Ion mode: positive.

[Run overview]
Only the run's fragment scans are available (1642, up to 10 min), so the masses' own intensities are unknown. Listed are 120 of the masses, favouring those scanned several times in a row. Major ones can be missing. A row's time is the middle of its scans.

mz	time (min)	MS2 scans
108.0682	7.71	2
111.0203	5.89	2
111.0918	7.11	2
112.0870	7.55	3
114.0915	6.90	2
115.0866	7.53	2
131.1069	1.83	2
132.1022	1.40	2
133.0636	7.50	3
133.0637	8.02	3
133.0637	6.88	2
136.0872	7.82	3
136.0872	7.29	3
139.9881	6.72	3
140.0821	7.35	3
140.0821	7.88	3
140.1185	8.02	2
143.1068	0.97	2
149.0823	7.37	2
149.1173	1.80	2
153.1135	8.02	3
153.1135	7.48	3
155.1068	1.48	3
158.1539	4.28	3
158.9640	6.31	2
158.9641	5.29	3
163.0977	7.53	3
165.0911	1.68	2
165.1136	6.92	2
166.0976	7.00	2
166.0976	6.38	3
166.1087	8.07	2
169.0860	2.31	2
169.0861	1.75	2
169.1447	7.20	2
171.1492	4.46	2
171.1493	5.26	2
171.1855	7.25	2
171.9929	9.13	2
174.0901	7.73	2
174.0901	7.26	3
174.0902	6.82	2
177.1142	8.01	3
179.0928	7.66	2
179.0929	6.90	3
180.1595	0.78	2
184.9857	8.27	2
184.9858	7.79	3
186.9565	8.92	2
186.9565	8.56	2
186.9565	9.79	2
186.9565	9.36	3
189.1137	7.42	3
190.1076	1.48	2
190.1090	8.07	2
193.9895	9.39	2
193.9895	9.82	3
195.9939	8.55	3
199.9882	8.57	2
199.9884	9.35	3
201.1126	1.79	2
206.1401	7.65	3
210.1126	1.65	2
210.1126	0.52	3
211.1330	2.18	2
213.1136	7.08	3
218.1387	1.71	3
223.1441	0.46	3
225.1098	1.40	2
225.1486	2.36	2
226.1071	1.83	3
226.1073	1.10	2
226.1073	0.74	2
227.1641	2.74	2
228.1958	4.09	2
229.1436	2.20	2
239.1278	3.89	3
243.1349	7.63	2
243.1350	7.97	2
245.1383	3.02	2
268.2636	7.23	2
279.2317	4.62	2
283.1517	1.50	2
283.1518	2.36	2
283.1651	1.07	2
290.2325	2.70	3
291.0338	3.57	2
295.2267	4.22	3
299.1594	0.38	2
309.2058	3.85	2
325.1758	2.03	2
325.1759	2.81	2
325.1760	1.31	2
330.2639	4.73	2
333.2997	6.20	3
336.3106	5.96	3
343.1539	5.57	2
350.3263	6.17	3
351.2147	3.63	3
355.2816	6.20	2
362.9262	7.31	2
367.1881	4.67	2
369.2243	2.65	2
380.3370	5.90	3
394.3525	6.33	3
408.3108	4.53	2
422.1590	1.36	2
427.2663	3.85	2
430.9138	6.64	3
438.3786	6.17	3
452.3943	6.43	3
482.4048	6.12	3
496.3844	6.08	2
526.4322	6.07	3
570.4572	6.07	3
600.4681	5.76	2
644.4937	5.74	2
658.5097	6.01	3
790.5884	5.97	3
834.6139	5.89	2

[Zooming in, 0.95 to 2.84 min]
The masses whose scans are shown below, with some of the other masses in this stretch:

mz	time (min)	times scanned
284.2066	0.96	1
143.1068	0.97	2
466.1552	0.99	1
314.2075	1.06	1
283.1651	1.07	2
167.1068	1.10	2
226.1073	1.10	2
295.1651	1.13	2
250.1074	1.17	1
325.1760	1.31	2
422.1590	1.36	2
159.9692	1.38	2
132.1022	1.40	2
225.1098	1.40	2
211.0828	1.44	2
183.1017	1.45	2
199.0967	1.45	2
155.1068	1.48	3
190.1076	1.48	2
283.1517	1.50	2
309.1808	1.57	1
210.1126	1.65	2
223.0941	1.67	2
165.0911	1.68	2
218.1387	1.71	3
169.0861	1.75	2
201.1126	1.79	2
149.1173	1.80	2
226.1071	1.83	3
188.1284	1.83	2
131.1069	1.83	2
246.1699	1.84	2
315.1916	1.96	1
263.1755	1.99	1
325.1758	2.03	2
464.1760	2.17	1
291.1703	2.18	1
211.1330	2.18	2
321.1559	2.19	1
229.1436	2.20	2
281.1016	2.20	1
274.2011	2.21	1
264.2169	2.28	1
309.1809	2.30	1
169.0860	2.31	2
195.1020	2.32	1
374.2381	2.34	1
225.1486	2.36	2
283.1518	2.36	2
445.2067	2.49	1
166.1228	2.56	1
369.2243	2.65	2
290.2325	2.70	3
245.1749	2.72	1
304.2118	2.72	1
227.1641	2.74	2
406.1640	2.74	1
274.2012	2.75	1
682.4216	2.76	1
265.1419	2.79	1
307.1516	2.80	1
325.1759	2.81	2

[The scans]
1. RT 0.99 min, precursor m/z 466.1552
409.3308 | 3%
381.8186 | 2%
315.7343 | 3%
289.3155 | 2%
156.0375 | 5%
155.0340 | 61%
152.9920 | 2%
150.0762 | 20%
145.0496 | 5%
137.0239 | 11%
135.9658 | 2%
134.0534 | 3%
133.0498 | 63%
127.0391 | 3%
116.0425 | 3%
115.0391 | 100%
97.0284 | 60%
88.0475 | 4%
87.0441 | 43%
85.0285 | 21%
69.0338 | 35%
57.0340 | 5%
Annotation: Ion formula C18H28NO13+; adduct and structure open.
Fragment ions: 57.0340 = C3H5O+ | 69.0338 = C4H5O+ | 85.0285 = C4H5O2+ | 87.0441 = C4H7O2+ | 97.0284 = C5H5O2+ | 115.0391 = C5H7O3+ | 133.0498 = C5H9O4+ | 137.0239 = C7H5O3+ | 145.0496 = C6H9O4+ | 150.0762 = C5H12NO4+ | 155.0340 = C7H7O4+

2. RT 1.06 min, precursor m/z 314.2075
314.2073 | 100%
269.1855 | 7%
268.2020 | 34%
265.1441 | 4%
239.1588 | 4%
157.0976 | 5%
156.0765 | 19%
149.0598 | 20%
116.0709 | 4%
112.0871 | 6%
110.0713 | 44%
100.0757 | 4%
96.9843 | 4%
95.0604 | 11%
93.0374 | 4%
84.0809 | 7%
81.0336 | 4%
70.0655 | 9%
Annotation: Likely formula C15H27N3O4 ([M+H]+, ion C15H28N3O4+). Likely class: Carboxylic acids and derivatives.
Fragment ions: 70.0655 = C4H8N+ | 81.0336 = C5H5O+ | 84.0809 = C5H10N+ | 95.0604 = C5H7N2+ | 100.0757 = C5H10NO+ | 110.0713 = C5H8N3+ | 112.0871 = C5H10N3+ | 116.0709 = C5H10NO2+ (C10H18N2O2 lost) | 149.0598 = C9H9O2+ | 156.0765 = C6H10N3O2+ (C9H18O2 lost) | 157.0976 = C7H13N2O2+ (C8H15NO2 lost) | 268.2020 = C14H26N3O2+ (CH2O2 lost) | 269.1855 = C14H25N2O3+ (CH3NO lost) | 314.2073 = C15H28N3O4+ precursor

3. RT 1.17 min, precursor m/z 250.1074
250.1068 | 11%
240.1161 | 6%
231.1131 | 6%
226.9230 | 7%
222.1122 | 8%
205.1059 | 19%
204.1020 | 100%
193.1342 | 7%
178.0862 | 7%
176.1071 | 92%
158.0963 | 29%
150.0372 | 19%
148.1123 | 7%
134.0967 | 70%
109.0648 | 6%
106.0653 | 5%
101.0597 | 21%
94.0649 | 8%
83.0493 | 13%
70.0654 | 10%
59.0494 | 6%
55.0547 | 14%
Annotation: Ion formula C13H16NO4+; adduct and structure open.
Fragment ions: 55.0547 = C4H7+ (C9H9NO4 lost) | 59.0494 = C3H7O+ (C10H9NO3 lost) | 70.0654 = C4H8N+ (C9H8O4 lost) | 83.0493 = C5H7O+ (C8H9NO3 lost) | 94.0649 = C6H8N+ (C7H8O4 lost) | 101.0597 = C5H9O2+ (C8H7NO2 lost) | 106.0653 = C7H8N+ (C6H8O4 lost) | 109.0648 = C7H9O+ (C6H7NO3 lost) | 134.0967 = C9H12N+ (C4H4O4 lost) | 148.1123 = C10H14N+ (C3H2O4 lost) | 158.0963 = C11H12N+ (C2H4O4 lost) | 176.1071 = C11H14NO+ (C2H2O3 lost) | 178.0862 = C10H12NO2+ (C3H4O2 lost) | 204.1020 = C12H14NO2+ (CH2O2 lost) | 222.1122 = C12H16NO3+ (CO lost) | 250.1068 = C13H16NO4+ precursor

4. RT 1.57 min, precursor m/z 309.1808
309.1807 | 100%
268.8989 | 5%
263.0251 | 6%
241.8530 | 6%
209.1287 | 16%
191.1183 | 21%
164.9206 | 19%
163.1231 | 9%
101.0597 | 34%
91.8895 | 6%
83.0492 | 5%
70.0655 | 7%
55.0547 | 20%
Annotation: Ion formula C16H25N2O4+; adduct and structure open.
Fragment ions: 55.0547 = C4H7+ | 70.0655 = C4H8N+ | 83.0492 = C5H7O+ | 101.0597 = C5H9O2+ | 163.1231 = C10H15N2+ (C6H10O4 lost) | 191.1183 = C11H15N2O+ (C5H10O3 lost) | 209.1287 = C11H17N2O2+ (C5H8O2 lost) | 309.1807 = C16H25N2O4+ precursor

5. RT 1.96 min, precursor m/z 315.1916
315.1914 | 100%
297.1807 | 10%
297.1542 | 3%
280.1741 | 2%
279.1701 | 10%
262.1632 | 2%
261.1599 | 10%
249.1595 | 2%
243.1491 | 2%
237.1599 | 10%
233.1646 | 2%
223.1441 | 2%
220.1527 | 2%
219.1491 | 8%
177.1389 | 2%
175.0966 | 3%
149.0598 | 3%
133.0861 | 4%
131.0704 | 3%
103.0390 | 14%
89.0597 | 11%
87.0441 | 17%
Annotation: Likely formula C15H26N2O5 ([M+H]+, ion C15H27N2O5+).
Fragment ions: 87.0441 = C4H7O2+ | 89.0597 = C4H9O2+ | 103.0390 = C4H7O3+ | 131.0704 = C6H11O3+ (C9H16N2O2 lost) | 133.0861 = C6H13O3+ (C9H14N2O2 lost) | 149.0598 = C9H9O2+ | 175.0966 = C8H15O4+ (C7H12N2O lost) | 177.1389 = C11H17N2+ (C4H10O5 lost) | 219.1491 = C13H19N2O+ | 223.1441 = C12H19N2O2+ (C3H8O3 lost) | 233.1646 = C14H21N2O+ | 237.1599 = C13H21N2O2+ (C2H6O3 lost) | 243.1491 = C15H19N2O+ | 249.1595 = C14H21N2O2+ | 261.1599 = C15H21N2O2+ (3 H2O lost) | 279.1701 = C15H23N2O3+ (2 H2O lost) | 297.1807 = C15H25N2O4+ (H2O lost) | 315.1914 = C15H27N2O5+ precursor

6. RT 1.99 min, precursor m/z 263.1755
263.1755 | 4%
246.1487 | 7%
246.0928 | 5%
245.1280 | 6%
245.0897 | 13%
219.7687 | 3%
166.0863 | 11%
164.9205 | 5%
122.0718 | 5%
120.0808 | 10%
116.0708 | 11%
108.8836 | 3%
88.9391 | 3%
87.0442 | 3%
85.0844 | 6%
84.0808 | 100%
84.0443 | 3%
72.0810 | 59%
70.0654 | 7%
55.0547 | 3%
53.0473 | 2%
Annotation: Ion formula C15H23N2O2+; adduct and structure open.
Fragment ions: 70.0654 = C4H8N+ (C11H15NO2 lost) | 72.0810 = C4H10N+ (C11H13NO2 lost) | 84.0808 = C5H10N+ (C10H13NO2 lost) | 116.0708 = C5H10NO2+ (C10H13N lost) | 120.0808 = C8H10N+ (C7H13NO2 lost) | 166.0863 = C9H12NO2+ (C6H11N lost) | 246.1487 = C15H20NO2+ (NH3 lost) | 263.1755 = C15H23N2O2+ precursor

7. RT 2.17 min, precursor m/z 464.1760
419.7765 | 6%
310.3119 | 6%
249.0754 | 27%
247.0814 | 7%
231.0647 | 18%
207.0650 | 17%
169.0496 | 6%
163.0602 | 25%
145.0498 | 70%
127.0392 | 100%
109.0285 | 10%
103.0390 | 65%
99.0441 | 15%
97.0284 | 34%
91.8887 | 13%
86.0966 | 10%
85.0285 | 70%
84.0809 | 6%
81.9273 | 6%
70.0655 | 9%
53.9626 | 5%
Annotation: Ion formula C19H30NO12+; adduct and structure open.
Fragment ions: 85.0285 = C4H5O2+ | 97.0284 = C5H5O2+ | 99.0441 = C5H7O2+ | 103.0390 = C4H7O3+ | 109.0285 = C6H5O2+ | 127.0392 = C6H7O3+ | 145.0498 = C6H9O4+ | 163.0602 = C6H11O5+ | 169.0496 = C8H9O4+ | 207.0650 = C11H11O4+ | 231.0647 = C13H11O4+ | 247.0814 = C10H15O7+ | 249.0754 = C13H13O5+

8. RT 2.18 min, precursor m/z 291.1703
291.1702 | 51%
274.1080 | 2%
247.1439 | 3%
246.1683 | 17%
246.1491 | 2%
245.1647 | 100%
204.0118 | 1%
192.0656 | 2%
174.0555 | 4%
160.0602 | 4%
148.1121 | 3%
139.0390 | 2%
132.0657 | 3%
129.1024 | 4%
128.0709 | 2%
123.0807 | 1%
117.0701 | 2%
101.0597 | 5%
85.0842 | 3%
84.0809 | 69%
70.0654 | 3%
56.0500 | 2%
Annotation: Likely formula C16H22N2O3 ([M+H]+, ion C16H23N2O3+). Likely class: Carboxylic acids and derivatives.
Fragment ions: 84.0809 = C5H10N+ | 101.0597 = C5H9O2+ (C11H14N2O lost) | 129.1024 = C6H13N2O+ (C10H10O2 lost) | 245.1647 = C15H21N2O+ (CH2O2 lost) | 291.1702 = C16H23N2O3+ precursor
Candidates for C16H22N2O3 [M+H]+, with the chance of each: 0.15 O=C(O)C(CCc1ccccc1)NC1CCCCNC1=O (in silico) | 0.85 none of these

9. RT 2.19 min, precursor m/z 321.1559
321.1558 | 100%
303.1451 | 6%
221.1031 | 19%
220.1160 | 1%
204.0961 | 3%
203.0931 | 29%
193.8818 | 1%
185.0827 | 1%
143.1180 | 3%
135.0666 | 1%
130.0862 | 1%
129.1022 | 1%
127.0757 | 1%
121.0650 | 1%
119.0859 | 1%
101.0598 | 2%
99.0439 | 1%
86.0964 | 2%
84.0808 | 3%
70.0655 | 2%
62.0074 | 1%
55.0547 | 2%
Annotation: Formula only (level 4): C15H20N4O4, [M+H]+.
Fragment ions: 55.0547 = C4H7+ | 70.0655 = C4H8N+ | 84.0808 = C5H10N+ | 86.0964 = C5H12N+ | 101.0598 = C5H9O2+ | 135.0666 = C6H7N4+ (C9H14O4 lost) | 143.1180 = C7H15N2O+ (C8H6N2O3 lost) | 203.0931 = C10H11N4O+ (C5H10O3 lost) | 221.1031 = C10H13N4O2+ (C5H8O2 lost) | 303.1451 = C15H19N4O3+ (H2O lost) | 321.1558 = C15H21N4O4+ precursor

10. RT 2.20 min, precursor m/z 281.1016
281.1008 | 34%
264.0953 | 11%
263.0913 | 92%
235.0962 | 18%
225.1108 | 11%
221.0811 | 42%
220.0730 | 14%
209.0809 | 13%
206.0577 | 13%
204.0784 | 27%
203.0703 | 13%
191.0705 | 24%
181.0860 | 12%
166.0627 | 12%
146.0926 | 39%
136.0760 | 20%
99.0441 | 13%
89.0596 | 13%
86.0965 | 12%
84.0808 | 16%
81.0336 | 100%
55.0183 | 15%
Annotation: Ion C14H17O6+; neutral C14H16O6, RDBE 7; structure open.
Fragment ions: 55.0183 = C3H3O+ | 81.0336 = C5H5O+ | 89.0596 = C4H9O2+ (C10H8O4 lost) | 99.0441 = C5H7O2+ (C9H10O4 lost) | 166.0627 = C9H10O3+• | 181.0860 = C10H13O3+ (C4H4O3 lost) | 191.0705 = C11H11O3+ (C3H6O3 lost) | 203.0703 = C12H11O3+ (C2H6O3 lost) | 204.0784 = C12H12O3+• | 206.0577 = C11H10O4+• | 209.0809 = C11H13O4+ (C3H4O2 lost) | 220.0730 = C12H12O4+• | 221.0811 = C12H13O4+ (C2H4O2 lost) | 235.0962 = C13H15O4+ (CH2O2 lost) | 263.0913 = C14H15O5+ (H2O lost) | 281.1008 = C14H17O6+ precursor

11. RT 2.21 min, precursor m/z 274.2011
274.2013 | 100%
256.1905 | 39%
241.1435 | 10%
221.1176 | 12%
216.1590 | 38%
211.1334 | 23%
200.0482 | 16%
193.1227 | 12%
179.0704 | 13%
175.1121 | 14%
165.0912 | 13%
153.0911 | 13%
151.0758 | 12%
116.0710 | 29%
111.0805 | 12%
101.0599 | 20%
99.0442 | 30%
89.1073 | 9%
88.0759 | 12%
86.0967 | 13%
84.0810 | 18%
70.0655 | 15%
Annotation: Ion formula C14H28NO4+; adduct and structure open.
Fragment ions: 70.0655 = C4H8N+ | 84.0810 = C5H10N+ (C9H18O4 lost) | 86.0967 = C5H12N+ (C9H16O4 lost) | 88.0759 = C4H10NO+ (C10H18O3 lost) | 99.0442 = C5H7O2+ (C9H21NO2 lost) | 101.0599 = C5H9O2+ (C9H19NO2 lost) | 111.0805 = C7H11O+ (C7H17NO3 lost) | 116.0710 = C5H10NO2+ (C9H18O2 lost) | 175.1121 = C12H15O+ | 193.1227 = C12H17O2+ | 211.1334 = C12H19O3+ | 216.1590 = C11H22NO3+ (C3H6O lost) | 256.1905 = C14H26NO3+ (H2O lost) | 274.2013 = C14H28NO4+ precursor

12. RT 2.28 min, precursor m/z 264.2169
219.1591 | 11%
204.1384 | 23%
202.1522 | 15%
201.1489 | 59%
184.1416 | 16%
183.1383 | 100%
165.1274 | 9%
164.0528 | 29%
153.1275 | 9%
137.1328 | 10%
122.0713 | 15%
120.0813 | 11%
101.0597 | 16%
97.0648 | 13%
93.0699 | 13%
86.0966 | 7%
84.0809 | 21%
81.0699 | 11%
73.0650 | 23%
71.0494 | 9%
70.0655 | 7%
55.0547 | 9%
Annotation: Ion formula C13H30NO4+; adduct and structure open.
Fragment ions: 55.0547 = C4H7+ | 71.0494 = C4H7O+ | 73.0650 = C4H9O+ (C9H21NO3 lost) | 81.0699 = C6H9+ | 93.0699 = C7H9+ | 97.0648 = C6H9O+ | 101.0597 = C5H9O2+ | 137.1328 = C10H17+ | 153.1275 = C10H17O+ | 165.1274 = C11H17O+ | 183.1383 = C11H19O2+ | 201.1489 = C11H21O3+ | 219.1591 = C11H23O4+ (C2H7N lost)

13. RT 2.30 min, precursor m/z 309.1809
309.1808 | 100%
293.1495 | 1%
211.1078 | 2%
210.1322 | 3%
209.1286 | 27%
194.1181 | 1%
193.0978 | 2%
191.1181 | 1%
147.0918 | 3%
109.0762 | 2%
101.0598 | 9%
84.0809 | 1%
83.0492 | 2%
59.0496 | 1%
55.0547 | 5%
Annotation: Best ion formula, uncertain: C16H25N2O4+.
Fragment ions: 55.0547 = C4H7+ | 83.0492 = C5H7O+ | 101.0598 = C5H9O2+ | 109.0762 = C6H9N2+ | 147.0918 = C9H11N2+ (C7H14O4 lost) | 191.1181 = C11H15N2O+ (C5H10O3 lost) | 193.0978 = C10H13N2O2+ (C6H12O2 lost) | 209.1286 = C11H17N2O2+ (C5H8O2 lost) | 211.1078 = C10H15N2O3+ (C6H10O lost) | 309.1808 = C16H25N2O4+ precursor

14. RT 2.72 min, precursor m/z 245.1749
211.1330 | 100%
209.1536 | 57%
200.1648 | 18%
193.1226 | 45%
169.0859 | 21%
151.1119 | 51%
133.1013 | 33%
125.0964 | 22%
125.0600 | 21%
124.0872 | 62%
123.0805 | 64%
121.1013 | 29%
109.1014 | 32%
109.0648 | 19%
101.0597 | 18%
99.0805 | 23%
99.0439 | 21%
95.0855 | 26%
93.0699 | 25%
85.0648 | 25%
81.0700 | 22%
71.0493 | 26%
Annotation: Mass differences fit 2 H2O to 209.1536. Small ions: 125.0964 C8H13O+, 124.0872 C6H10N3+, 109.1014 C8H13+, 101.0597 C5H9O2+, 99.0805 C6H11O+, 99.0439 C5H7O2+, 95.0855 C7H11+, 85.0648 C5H9O+, 81.0700 C6H9+, 71.0493 C4H7O+.

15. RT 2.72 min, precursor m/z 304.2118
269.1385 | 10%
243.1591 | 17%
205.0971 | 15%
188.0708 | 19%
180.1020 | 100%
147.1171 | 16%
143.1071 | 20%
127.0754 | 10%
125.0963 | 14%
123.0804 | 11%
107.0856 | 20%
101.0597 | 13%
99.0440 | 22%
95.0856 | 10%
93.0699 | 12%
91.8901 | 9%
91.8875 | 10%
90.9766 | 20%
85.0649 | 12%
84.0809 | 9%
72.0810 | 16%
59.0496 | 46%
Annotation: Likely formula C15H26O5 ([M+NH4]+, ion C15H30NO5+). A better scan would help confirm this.
Fragment ions: 59.0496 = C3H7O+ | 85.0649 = C5H9O+ | 93.0699 = C7H9+ | 95.0856 = C7H11+ | 99.0440 = C5H7O2+ | 101.0597 = C5H9O2+ | 107.0856 = C8H11+ | 123.0804 = C8H11O+ | 125.0963 = C8H13O+ (C7H17NO4 lost) | 127.0754 = C7H11O2+ (C8H19NO3 lost) | 143.1071 = C8H15O2+ (C7H15NO3 lost) | 147.1171 = C11H15+ | 243.1591 = C13H23O4+ (C2H7NO lost)

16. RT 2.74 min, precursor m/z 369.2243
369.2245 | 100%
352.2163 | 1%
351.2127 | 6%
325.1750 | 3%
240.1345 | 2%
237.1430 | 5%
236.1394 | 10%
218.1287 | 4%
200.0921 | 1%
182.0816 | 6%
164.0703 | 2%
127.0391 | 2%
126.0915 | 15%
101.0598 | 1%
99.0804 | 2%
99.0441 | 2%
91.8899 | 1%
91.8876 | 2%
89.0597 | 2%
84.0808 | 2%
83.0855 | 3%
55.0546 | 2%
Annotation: Small ions: 127.0391 C6H7O3+, 126.0915 C7H12NO+, 101.0598 C5H9O2+, 99.0804 C6H11O+, 99.0441 C5H7O2+, 89.0597 C4H9O2+, 84.0808 C5H10N+, 83.0855 C6H11+, 55.0546 C4H7+. Possible markers: 84.0808 (lysine or pipecolate immonium).

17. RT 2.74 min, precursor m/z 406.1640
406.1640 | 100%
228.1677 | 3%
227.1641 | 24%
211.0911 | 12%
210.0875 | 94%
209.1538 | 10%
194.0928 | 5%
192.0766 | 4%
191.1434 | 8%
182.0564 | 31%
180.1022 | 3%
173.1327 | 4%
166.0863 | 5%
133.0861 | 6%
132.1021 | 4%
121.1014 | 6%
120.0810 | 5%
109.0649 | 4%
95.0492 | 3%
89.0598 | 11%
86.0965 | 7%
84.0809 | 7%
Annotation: Formula candidates: C16H28N3O7S+, score 0.61. Top candidate: [M+H]+ of C16H27N3O7S. If C16H28N3O7S+: peaks explained: 227.1641 C13H23O3+, 210.0875 C9H12N3O3+, 209.1538 C13H21O2+, 194.0928 C9H12N3O2+, 191.1434 C13H19O+, 182.0564 C7H8N3O3+, 166.0863 C9H12NO2+, 133.0861 C6H13O3+, 121.1014 C9H13+, 120.0810 C8H10N+, 109.0649 C7H9O+, 89.0598 C4H9O2+, 86.0965 C5H12N+, 84.0809 C5H10N+.

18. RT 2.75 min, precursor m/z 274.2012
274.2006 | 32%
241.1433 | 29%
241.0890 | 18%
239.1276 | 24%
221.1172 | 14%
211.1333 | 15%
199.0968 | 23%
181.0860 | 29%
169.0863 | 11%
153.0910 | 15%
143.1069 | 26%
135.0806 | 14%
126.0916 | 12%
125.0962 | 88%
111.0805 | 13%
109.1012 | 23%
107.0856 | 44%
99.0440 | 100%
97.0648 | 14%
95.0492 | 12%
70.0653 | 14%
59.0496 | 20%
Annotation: Likely formula C14H24O4 ([M+NH4]+, ion C14H28NO4+).
Fragment ions: 59.0496 = C3H7O+ | 95.0492 = C6H7O+ | 97.0648 = C6H9O+ (C8H19NO3 lost) | 99.0440 = C5H7O2+ (C9H21NO2 lost) | 107.0856 = C8H11+ | 109.1012 = C8H13+ (C6H15NO4 lost) | 111.0805 = C7H11O+ (C7H17NO3 lost) | 125.0962 = C8H13O+ (C6H15NO3 lost) | 135.0806 = C9H11O+ | 143.1069 = C8H15O2+ (C6H13NO2 lost) | 211.1333 = C12H19O3+ | 274.2006 = C14H28NO4+ precursor

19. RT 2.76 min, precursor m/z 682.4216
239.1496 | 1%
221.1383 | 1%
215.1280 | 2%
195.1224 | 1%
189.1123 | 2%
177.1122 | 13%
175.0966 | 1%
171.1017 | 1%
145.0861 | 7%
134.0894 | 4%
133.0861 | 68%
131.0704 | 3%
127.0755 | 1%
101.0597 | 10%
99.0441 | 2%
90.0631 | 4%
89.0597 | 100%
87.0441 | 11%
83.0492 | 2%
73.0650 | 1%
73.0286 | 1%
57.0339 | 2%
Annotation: Likely formula C29H60O16 ([M+NH4]+, ion C29H64NO16+).
Fragment ions: 87.0441 = C4H7O2+ | 89.0597 = C4H9O2+ | 101.0597 = C5H9O2+ | 133.0861 = C6H13O3+ | 145.0861 = C7H13O3+ | 177.1122 = C8H17O4+
Candidates for C29H60O16 [M+NH4]+, with the chance of each: 0.09 OCCOCCOCCOCCOCCOCCOCCOCC(O)COCCOCCOCCOCCOCCOCCO (in silico) | 0.05 COC(O)COCCOCCOCCOCCOCCOCCOCCOCCOCCOCCOCCOCCOCCO | 0.03 OCCOCCOCCOCCOCCOCCOCC(O)CC(O)COCCOCCOCCOCCOCCOCCO (in silico) | 0.83 none of these

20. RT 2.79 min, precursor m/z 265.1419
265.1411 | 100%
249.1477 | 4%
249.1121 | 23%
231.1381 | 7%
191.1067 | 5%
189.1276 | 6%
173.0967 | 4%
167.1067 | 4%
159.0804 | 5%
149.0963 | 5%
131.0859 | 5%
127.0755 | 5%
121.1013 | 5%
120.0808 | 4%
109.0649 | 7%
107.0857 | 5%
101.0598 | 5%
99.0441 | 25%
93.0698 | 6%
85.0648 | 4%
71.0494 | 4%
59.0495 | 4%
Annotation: Small ions: 149.0963 C10H13O+, 131.0859 C10H11+, 127.0755 C7H11O2+, 121.1013 C9H13+, 120.0808 C8H10N+, 109.0649 C7H9O+, 107.0857 C8H11+, 101.0598 C5H9O2+, 99.0441 C5H7O2+, 93.0698 C7H9+, 85.0648 C5H9O+, 71.0494 C4H7O+, 59.0495 C3H7O+. Possible markers: 120.0808 (phenylalanine immonium).

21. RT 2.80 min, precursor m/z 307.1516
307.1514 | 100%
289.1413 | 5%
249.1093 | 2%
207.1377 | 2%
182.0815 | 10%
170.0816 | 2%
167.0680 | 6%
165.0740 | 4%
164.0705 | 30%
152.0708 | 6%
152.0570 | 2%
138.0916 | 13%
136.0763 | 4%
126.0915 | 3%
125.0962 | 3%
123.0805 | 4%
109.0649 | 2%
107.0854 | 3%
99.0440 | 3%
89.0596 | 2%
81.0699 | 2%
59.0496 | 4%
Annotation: Ion formula C15H24NaO5+; adduct and structure open. A better scan would help confirm this.

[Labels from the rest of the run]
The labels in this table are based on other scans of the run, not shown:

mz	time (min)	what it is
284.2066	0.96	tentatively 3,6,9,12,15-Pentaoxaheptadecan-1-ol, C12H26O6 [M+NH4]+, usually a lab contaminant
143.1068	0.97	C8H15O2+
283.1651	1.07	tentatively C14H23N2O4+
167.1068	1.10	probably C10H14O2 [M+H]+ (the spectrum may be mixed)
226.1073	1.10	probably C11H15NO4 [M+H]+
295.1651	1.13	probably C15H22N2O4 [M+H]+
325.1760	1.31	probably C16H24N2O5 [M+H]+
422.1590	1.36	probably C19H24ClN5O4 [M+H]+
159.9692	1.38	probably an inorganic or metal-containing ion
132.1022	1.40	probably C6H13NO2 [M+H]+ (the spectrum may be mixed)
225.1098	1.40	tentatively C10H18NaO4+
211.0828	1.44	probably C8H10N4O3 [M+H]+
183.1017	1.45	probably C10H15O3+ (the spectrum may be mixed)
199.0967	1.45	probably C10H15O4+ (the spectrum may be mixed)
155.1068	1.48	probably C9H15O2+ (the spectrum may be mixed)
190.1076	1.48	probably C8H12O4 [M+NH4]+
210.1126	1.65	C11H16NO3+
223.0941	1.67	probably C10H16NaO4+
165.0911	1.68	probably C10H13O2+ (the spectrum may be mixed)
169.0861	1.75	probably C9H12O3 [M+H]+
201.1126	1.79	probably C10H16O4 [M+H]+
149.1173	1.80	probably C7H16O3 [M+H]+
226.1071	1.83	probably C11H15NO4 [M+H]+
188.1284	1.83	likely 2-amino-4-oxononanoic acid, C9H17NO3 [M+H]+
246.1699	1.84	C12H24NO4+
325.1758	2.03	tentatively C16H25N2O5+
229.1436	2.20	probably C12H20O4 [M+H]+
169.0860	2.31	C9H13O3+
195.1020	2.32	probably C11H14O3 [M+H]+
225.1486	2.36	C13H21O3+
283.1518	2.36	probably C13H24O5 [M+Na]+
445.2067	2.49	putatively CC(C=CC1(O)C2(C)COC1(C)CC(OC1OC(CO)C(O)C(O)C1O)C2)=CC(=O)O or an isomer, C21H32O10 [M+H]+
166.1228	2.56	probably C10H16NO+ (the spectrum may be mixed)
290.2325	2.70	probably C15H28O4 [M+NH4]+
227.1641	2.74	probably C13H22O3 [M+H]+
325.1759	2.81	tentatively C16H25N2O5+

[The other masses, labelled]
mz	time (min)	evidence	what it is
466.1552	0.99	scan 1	C18H28NO13+
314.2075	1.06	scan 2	probably C15H27N3O4 [M+H]+
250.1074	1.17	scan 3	C13H16NO4+
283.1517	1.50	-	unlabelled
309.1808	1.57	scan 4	C16H25N2O4+
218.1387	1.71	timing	probably [M+NH4]+ of the molecule that gives 201.1126 (C10H16O4)
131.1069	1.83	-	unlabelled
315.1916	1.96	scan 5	probably C15H26N2O5 [M+H]+
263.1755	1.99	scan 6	C15H23N2O2+
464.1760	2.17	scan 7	C19H30NO12+
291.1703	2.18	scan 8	probably C16H22N2O3 [M+H]+
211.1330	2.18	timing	probably [M+H-H2O]+ of the molecule that gives 229.1436 (C12H20O4)
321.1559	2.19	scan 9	probably C15H20N4O4 [M+H]+
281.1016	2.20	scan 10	C14H17O6+
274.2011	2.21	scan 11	C14H28NO4+
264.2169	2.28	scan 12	C13H30NO4+
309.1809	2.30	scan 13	tentatively C16H25N2O4+
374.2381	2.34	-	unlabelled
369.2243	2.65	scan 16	unlabelled
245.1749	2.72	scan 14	unlabelled
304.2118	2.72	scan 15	probably C15H26O5 [M+NH4]+
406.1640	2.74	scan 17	unlabelled
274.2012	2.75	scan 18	probably C14H24O4 [M+NH4]+
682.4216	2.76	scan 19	probably C29H60O16 [M+NH4]+, in a PEG-type series, so probably a contaminant
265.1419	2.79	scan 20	unlabelled
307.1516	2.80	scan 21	probably C15H24NaO5+

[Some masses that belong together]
- At 1.79 min, 2 masses probably come from one molecule, C10H16O4: 201.1126 [M+H]+ and 218.1387 [M+NH4]+.
- At 2.20 min, 2 masses probably come from one molecule, C12H20O4: 229.1436 [M+H]+ and 211.1330 [M+H-H2O]+.